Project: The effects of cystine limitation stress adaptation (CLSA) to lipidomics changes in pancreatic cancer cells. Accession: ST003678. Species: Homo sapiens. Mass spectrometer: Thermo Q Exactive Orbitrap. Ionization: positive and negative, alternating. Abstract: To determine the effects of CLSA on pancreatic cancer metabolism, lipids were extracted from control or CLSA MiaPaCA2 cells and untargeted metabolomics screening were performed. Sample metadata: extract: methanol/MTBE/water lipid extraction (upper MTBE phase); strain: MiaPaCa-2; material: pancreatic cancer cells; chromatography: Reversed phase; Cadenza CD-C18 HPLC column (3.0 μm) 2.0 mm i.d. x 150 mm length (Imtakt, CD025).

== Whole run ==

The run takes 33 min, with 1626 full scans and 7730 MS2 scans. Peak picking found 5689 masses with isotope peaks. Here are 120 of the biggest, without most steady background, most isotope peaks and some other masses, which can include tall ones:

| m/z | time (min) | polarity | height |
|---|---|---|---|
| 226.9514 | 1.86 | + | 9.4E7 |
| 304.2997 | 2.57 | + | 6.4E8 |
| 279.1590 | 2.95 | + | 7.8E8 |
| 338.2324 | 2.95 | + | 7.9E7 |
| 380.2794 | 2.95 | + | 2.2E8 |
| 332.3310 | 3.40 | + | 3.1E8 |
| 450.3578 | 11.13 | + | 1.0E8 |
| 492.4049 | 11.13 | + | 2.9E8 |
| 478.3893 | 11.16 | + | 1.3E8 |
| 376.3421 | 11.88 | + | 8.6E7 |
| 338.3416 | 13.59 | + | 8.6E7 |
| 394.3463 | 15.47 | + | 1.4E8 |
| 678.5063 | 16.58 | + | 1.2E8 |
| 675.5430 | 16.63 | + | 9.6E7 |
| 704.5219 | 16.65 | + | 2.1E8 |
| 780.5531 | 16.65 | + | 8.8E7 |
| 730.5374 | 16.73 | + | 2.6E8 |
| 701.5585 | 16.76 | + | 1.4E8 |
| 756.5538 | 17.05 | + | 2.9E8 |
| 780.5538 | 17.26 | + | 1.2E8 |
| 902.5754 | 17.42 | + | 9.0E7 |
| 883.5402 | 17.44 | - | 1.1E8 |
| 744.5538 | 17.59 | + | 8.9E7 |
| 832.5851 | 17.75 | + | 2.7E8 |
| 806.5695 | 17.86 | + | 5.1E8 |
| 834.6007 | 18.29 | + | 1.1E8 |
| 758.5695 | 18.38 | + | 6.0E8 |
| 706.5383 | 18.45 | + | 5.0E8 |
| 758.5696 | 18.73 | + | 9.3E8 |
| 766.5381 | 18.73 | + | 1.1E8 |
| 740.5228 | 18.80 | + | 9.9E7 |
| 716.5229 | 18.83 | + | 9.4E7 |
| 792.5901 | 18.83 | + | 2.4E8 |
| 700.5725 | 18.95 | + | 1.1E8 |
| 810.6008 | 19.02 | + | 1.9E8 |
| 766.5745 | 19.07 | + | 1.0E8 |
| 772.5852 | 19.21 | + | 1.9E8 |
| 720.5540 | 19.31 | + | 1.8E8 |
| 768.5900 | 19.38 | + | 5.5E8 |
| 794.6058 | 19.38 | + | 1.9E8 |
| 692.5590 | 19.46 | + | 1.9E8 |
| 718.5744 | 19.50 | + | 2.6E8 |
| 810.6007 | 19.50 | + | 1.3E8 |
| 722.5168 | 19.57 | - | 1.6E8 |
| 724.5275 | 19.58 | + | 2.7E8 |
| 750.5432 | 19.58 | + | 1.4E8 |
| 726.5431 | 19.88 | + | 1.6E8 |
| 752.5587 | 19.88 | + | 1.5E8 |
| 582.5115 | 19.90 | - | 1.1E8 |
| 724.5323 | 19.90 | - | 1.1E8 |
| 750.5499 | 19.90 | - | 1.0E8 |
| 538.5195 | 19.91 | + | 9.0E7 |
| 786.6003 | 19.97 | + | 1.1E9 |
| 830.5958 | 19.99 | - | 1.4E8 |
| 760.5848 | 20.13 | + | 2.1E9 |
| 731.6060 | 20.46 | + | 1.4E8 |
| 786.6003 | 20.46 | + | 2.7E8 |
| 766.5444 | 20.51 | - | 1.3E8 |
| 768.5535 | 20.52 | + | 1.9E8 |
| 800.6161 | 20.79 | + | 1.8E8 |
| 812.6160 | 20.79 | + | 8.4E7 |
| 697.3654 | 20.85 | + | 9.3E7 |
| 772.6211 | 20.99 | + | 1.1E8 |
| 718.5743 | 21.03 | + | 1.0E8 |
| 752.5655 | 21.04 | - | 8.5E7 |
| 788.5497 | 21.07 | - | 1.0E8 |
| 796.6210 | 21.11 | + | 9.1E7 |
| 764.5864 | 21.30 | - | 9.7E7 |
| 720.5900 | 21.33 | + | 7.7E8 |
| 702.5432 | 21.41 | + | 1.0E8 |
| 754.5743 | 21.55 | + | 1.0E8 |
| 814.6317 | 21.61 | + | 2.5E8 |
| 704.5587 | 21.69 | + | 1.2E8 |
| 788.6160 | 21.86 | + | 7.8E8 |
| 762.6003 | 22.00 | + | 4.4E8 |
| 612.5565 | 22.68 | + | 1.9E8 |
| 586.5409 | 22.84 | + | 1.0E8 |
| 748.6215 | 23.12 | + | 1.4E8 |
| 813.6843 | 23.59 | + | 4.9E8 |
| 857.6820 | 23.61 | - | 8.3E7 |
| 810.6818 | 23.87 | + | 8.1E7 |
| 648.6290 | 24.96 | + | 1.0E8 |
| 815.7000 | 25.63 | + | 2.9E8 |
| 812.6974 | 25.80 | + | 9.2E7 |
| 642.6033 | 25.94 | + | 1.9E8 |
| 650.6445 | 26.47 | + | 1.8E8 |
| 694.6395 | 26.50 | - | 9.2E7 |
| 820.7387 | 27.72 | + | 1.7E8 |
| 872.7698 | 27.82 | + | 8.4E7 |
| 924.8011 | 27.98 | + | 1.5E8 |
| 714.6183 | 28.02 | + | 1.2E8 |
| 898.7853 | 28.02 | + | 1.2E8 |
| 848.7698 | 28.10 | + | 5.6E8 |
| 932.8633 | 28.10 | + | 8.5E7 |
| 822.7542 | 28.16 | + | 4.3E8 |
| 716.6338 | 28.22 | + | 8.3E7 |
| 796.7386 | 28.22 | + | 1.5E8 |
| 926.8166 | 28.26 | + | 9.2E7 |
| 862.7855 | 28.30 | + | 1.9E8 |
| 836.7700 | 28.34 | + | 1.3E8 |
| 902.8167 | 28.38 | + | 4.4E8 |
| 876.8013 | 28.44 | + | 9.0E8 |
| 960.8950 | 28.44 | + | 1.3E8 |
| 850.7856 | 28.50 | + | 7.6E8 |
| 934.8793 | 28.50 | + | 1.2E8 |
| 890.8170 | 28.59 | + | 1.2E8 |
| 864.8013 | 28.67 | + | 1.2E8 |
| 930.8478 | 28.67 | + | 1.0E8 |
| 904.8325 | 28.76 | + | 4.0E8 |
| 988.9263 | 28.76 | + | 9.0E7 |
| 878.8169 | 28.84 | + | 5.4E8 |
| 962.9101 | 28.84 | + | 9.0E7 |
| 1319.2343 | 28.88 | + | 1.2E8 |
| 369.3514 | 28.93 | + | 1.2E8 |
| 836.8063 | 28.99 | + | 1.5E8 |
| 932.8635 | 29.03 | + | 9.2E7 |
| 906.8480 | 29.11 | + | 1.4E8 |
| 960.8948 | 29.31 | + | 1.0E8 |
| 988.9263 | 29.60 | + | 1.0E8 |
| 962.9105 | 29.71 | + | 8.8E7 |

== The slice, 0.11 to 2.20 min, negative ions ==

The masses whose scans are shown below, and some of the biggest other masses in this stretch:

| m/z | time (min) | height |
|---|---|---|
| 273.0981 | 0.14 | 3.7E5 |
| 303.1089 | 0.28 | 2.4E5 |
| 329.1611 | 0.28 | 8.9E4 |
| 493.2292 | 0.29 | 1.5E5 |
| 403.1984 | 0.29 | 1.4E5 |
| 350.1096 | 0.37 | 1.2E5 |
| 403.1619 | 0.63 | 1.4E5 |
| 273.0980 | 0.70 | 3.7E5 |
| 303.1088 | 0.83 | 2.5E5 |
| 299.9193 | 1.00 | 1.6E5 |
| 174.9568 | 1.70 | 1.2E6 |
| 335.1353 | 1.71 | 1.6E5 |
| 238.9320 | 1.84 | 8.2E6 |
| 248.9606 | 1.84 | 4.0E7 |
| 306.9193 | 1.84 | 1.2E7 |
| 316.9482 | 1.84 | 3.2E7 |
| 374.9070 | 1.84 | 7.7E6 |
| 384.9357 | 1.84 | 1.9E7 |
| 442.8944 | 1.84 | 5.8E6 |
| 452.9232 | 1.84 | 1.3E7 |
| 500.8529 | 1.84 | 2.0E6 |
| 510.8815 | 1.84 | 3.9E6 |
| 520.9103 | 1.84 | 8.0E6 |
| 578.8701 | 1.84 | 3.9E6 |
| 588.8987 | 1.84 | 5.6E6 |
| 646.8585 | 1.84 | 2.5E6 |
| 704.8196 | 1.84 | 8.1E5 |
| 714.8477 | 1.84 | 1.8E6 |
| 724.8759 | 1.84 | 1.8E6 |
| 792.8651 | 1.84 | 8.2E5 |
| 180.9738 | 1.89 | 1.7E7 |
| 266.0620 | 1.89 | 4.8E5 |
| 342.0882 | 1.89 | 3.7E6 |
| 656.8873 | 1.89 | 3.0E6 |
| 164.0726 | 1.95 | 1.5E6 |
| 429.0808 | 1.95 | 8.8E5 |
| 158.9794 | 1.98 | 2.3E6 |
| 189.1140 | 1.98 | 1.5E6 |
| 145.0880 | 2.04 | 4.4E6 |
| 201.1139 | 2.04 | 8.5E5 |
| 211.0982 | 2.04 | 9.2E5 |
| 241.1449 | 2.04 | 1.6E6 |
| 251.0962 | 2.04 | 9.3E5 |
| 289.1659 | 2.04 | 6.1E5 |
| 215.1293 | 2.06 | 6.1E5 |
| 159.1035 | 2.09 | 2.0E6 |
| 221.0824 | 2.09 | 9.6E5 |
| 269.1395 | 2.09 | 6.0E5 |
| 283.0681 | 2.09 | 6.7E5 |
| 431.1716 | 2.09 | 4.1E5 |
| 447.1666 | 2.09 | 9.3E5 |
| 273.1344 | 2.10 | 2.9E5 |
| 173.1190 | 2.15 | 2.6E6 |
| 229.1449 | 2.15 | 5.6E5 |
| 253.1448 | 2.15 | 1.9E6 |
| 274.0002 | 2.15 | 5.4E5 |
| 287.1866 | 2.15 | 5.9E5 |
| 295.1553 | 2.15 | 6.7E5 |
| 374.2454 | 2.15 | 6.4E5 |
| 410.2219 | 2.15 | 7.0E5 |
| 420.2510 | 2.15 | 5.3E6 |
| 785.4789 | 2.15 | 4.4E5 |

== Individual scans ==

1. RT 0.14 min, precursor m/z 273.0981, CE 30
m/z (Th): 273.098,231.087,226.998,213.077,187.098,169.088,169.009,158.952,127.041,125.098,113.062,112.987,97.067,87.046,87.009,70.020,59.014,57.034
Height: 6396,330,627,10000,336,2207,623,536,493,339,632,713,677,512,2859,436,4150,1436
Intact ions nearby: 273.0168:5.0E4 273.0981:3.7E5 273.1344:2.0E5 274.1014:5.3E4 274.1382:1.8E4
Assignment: Ion formula C12H17O7-; adduct and structure open.

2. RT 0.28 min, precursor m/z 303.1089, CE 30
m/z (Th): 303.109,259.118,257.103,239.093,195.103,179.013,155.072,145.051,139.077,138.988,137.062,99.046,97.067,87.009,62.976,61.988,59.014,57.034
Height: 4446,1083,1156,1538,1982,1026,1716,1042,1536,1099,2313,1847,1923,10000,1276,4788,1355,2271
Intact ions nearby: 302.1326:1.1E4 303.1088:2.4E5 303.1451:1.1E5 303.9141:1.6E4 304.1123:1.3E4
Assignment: Assigned product ions: 195.103 C11H15O3-, 137.062 C8H9O2-, 99.046 C5H7O2-, 97.067 C6H9O-, 87.009 C3H3O3-, 57.034 C3H5O-. Ion formula C13H19O8-; adduct and structure open.

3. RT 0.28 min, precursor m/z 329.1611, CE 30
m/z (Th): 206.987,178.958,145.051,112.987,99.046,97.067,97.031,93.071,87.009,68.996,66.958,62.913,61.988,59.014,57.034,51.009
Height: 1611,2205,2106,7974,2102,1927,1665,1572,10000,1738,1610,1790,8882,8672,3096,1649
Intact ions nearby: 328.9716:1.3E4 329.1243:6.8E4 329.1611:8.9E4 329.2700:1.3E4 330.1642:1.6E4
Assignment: Assigned ions: 145.051 C6H9O4-, 99.046 C5H7O2-, 97.067 C6H9O-, 87.009 C3H3O3-, 59.014 C2H3O2-, 57.034 C3H5O-. Best ion formula, uncertain: C16H25O7-. The spectrum may be mixed.

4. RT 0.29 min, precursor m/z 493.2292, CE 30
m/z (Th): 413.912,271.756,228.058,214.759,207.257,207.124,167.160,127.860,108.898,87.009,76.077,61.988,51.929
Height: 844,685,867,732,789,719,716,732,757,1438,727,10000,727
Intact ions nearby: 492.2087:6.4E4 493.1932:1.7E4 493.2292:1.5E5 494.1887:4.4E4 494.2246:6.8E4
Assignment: Small ions: 87.009 C3H3O3-, 76.077 C3H10NO-.

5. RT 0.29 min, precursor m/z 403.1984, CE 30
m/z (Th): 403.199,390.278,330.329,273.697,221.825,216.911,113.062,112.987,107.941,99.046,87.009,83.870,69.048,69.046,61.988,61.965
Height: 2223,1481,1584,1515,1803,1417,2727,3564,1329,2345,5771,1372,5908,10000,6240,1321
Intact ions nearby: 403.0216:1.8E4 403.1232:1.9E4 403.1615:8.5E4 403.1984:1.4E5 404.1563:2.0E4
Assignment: Small ions: 87.009 C3H3O3-, 69.046 C3H5N2-.

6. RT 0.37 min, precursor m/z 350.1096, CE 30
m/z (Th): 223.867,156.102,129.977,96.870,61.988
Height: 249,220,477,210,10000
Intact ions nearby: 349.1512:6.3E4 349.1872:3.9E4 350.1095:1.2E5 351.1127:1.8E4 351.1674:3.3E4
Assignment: Ranked ion formulas (unconfirmed): C13H20NO10- 0.77.

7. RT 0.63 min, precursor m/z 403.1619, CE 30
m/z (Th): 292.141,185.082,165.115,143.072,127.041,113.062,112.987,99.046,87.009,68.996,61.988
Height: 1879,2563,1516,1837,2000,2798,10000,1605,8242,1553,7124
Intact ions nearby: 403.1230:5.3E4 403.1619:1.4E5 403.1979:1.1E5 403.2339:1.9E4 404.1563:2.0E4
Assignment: Small ions: 143.072 C7H11O3-, 127.041 C6H7O3-, 87.009 C3H3O3-. The spectrum may be mixed.

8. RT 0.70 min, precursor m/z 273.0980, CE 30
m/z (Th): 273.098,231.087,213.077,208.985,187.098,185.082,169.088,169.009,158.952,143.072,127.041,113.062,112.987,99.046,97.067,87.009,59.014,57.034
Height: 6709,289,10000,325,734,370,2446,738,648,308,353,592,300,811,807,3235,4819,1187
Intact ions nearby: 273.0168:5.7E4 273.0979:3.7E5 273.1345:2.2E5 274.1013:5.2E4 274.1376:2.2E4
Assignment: Ion formula C12H17O7-; adduct and structure open.

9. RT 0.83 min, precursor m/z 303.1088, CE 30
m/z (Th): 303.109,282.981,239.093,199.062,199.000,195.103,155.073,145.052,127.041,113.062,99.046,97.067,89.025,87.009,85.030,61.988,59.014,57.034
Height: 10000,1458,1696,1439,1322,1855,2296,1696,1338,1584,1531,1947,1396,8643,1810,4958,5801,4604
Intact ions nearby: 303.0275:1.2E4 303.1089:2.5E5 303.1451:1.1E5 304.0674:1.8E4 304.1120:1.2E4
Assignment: Fragments: 87.009 C3H3O3-, 59.014 C2H3O2-, 57.034 C3H5O-. Ion formula C13H19O8-; adduct and structure open.

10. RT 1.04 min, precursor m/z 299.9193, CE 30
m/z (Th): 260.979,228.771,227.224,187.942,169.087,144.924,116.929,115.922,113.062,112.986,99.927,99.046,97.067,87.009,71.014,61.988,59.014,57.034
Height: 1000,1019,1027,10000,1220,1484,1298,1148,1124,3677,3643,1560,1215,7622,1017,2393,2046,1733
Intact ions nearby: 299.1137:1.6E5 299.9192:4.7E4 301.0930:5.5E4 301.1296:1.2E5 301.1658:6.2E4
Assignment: Small ions: 97.067 C6H9O-, 87.009 C3H3O3-, 71.014 C3H3O2-, 59.014 C2H3O2-, 57.034 C3H5O-. The spectrum may be mixed.

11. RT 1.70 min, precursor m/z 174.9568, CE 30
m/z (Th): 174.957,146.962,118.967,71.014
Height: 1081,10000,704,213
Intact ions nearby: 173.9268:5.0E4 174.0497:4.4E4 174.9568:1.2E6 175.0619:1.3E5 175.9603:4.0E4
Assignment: Reads as inorganic or metal-containing ion.

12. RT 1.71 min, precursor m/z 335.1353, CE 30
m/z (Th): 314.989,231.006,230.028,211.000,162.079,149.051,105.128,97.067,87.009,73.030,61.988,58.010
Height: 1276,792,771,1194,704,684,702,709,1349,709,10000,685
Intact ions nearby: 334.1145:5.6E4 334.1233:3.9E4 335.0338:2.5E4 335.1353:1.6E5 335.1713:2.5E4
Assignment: Small ions: 162.079 C7H8N5-, 87.009 C3H3O3-, 73.030 C3H5O2-.

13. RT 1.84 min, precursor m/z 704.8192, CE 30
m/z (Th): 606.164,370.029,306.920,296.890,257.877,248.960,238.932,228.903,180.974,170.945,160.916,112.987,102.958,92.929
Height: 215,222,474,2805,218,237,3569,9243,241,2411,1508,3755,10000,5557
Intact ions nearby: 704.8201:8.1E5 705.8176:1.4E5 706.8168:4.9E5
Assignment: Likely salt cluster ion: C9H9O18Cl2Na10-.

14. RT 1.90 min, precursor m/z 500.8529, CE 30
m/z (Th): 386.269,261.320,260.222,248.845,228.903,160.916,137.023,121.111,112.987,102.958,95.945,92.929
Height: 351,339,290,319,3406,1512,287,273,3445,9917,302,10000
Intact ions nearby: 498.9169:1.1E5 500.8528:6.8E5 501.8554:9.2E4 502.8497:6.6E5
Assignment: Reads as inorganic or metal-containing ion.

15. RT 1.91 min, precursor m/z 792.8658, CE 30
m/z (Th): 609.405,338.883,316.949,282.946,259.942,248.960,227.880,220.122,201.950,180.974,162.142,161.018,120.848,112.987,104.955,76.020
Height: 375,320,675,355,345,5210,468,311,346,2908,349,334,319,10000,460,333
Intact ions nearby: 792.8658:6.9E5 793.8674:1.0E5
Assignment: Likely salt cluster ion: C12H8O20F6Na9-.

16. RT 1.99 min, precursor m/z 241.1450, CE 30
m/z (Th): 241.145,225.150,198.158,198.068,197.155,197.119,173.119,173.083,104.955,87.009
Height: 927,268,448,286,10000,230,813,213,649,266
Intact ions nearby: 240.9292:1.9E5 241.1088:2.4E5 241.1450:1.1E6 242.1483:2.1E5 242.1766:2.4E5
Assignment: Ion formula C13H21O4-; adduct and structure open.

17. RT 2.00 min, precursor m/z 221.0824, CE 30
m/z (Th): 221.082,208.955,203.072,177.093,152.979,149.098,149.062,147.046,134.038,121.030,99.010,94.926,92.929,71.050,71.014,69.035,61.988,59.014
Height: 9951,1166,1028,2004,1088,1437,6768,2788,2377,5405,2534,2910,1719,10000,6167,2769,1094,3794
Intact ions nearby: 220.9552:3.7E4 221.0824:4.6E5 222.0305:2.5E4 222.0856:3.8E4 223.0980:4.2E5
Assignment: Assigned product ions: 149.062 C9H9O2-, 71.050 C4H7O-. Ion formula C12H13O4-; adduct and structure open.

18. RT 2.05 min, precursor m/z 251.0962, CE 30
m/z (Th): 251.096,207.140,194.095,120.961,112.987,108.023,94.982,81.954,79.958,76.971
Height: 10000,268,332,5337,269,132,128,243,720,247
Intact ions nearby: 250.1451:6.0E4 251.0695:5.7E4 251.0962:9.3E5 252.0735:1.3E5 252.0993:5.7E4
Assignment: Best ion formula, uncertain: C10H19O5S-. This spectrum alone may not be enough to confirm it.
Chance of each structure for C10H20O5S [M-H]-:
- 2-octoxy-2-oxoethanesulfonic acid, CCCCCCCCOC(=O)CS(=O)(=O)O 30%
- 2-(6-methylheptoxy)-2-oxoethanesulfonic acid, CC(C)CCCCCOC(=O)CS(=O)(=O)O 4%
- CCCCC(CC)COC(=O)CS(=O)(=O)O (in silico) 3%
- something else 63%

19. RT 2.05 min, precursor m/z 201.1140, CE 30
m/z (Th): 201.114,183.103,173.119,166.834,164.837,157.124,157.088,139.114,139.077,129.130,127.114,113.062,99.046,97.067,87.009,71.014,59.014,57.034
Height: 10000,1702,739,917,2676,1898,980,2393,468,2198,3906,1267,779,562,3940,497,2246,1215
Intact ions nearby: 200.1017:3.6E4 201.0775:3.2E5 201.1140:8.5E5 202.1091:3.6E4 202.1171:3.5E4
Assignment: Neutral losses: H2O to 183.103, CO to 173.119, CO2 to 157.124, C2H2O3 to 127.114. Best ion formula, uncertain: C10H17O4-. This spectrum alone may not be enough to confirm it.

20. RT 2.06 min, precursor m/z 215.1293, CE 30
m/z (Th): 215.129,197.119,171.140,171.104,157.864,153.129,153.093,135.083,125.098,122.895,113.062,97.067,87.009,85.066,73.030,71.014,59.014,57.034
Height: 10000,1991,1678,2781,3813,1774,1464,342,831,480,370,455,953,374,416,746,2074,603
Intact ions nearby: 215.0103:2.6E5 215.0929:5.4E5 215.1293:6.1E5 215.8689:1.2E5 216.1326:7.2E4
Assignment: Neutral losses: H2O to 197.119, CO2 to 171.140. Ion formula C11H19O4-; adduct and structure open. The spectrum may be mixed.

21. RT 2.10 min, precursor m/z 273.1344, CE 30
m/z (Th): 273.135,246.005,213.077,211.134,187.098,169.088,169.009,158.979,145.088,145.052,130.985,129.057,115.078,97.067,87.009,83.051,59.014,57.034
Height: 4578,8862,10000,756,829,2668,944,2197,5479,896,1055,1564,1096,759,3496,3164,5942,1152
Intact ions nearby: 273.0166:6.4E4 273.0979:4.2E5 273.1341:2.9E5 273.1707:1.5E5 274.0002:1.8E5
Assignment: Assigned ions: 213.077 C10H13O5-, 145.088 C7H13O3-, 59.014 C2H3O2-. Ion formula C13H21O6-; adduct and structure open.

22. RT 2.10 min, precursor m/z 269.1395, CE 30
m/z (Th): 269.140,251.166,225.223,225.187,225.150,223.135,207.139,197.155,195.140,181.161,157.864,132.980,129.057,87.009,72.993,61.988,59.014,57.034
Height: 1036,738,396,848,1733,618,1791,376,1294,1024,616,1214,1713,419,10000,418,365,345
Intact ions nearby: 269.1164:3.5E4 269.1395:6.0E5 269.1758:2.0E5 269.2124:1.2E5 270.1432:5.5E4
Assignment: Assigned product ions: 225.150 C13H21O3-, 207.139 C13H19O2-, 195.140 C12H19O2-, 181.161 C12H21O-, 129.057 C6H9O3-, 72.993 C2HO3-. Ion formula C14H21O5-; adduct and structure open.

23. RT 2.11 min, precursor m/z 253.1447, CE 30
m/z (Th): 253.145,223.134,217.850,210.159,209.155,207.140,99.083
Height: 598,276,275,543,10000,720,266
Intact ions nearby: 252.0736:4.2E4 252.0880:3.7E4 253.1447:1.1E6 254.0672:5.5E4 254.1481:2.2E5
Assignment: Assigned product ions: 209.155 C13H21O2-, 207.140 C13H19O2-. Ion formula C14H21O4-; adduct and structure open.

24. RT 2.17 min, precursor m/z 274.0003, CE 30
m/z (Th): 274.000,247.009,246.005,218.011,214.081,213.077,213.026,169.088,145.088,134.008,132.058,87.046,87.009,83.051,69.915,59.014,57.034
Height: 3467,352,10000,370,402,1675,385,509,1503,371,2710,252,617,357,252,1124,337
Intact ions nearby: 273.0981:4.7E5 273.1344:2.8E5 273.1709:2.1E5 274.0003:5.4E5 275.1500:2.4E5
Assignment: Neutral losses: CO to 246.005. Likely formula C13H9NO2S2 ([M-H]-, ion C13H8NO2S2-).

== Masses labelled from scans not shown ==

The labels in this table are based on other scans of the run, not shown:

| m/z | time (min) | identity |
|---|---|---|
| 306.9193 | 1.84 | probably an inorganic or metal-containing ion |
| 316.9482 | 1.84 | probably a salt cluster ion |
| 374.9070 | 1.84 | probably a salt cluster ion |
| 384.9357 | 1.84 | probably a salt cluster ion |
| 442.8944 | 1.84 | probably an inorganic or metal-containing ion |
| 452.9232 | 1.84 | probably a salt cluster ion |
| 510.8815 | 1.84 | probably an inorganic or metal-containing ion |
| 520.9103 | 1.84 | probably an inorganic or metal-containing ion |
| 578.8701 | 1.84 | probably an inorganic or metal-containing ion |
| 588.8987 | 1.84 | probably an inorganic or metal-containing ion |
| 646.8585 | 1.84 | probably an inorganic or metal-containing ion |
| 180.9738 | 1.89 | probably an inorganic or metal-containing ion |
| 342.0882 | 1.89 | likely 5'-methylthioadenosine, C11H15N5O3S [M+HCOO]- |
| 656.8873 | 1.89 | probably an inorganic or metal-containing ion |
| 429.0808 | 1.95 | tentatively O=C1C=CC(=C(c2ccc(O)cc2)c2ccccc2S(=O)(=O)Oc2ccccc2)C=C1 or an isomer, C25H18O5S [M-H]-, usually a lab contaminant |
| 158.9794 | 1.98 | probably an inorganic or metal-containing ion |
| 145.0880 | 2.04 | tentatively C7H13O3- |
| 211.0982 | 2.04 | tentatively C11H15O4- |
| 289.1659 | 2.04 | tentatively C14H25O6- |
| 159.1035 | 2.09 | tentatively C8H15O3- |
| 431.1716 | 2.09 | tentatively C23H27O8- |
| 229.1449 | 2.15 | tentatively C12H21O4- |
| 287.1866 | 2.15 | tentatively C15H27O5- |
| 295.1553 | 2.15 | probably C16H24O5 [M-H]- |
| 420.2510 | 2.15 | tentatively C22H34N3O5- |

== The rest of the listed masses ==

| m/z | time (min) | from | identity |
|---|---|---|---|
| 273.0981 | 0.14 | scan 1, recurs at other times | C12H17O7- (perhaps background, or a peak's tail) |
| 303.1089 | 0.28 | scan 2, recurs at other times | C13H19O8- (perhaps background, or a peak's tail) |
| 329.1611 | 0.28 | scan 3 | tentatively C16H25O7- (the spectrum may be mixed) |
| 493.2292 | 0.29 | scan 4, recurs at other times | unknown (perhaps background, or a peak's tail) |
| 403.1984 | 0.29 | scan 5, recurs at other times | unknown (perhaps background, or a peak's tail) |
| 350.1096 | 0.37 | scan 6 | unknown |
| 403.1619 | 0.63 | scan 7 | unknown |
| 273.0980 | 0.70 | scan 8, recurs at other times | C12H17O7- (perhaps background, or a peak's tail) |
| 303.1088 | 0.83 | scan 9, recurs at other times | C13H19O8- (perhaps background, or a peak's tail) |
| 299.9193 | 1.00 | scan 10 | unknown |
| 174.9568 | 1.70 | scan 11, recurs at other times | probably an inorganic or metal-containing ion (perhaps background, or a peak's tail) |
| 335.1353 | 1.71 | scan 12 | unknown |
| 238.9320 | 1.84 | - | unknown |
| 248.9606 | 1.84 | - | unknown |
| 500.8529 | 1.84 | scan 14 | probably an inorganic or metal-containing ion |
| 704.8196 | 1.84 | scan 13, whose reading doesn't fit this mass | unknown |
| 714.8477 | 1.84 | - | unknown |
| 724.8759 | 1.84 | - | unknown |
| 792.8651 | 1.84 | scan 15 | probably a salt cluster ion |
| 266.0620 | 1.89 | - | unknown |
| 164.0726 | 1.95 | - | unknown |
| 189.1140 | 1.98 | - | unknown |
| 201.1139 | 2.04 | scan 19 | tentatively C10H17O4- |
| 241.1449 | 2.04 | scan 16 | C13H21O4- |
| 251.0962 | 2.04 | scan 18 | tentatively C10H19O5S- |
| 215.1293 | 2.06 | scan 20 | C11H19O4- (the spectrum may be mixed) |
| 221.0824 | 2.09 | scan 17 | C12H13O4- |
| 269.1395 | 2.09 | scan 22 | C14H21O5- |
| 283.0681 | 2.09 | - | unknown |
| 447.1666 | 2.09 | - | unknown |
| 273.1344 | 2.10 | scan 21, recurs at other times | C13H21O6- (perhaps background, or a peak's tail) |
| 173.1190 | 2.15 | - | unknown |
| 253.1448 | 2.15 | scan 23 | C14H21O4- |
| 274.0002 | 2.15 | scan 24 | probably C13H9NO2S2 [M-H]- |
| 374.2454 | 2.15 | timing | probably [M-H]- of the molecule that gives 420.2510 (tentatively C21H33N3O3) |
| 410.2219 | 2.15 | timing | probably [M+Cl]- of the molecule that gives 420.2510 (tentatively C21H33N3O3) |
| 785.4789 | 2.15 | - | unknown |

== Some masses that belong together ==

- At 2.15 min, 3 masses probably come from one molecule, C21H33N3O3: 420.2510 [M+HCOO]-, 374.2454 [M-H]- and 410.2219 [M+Cl]-.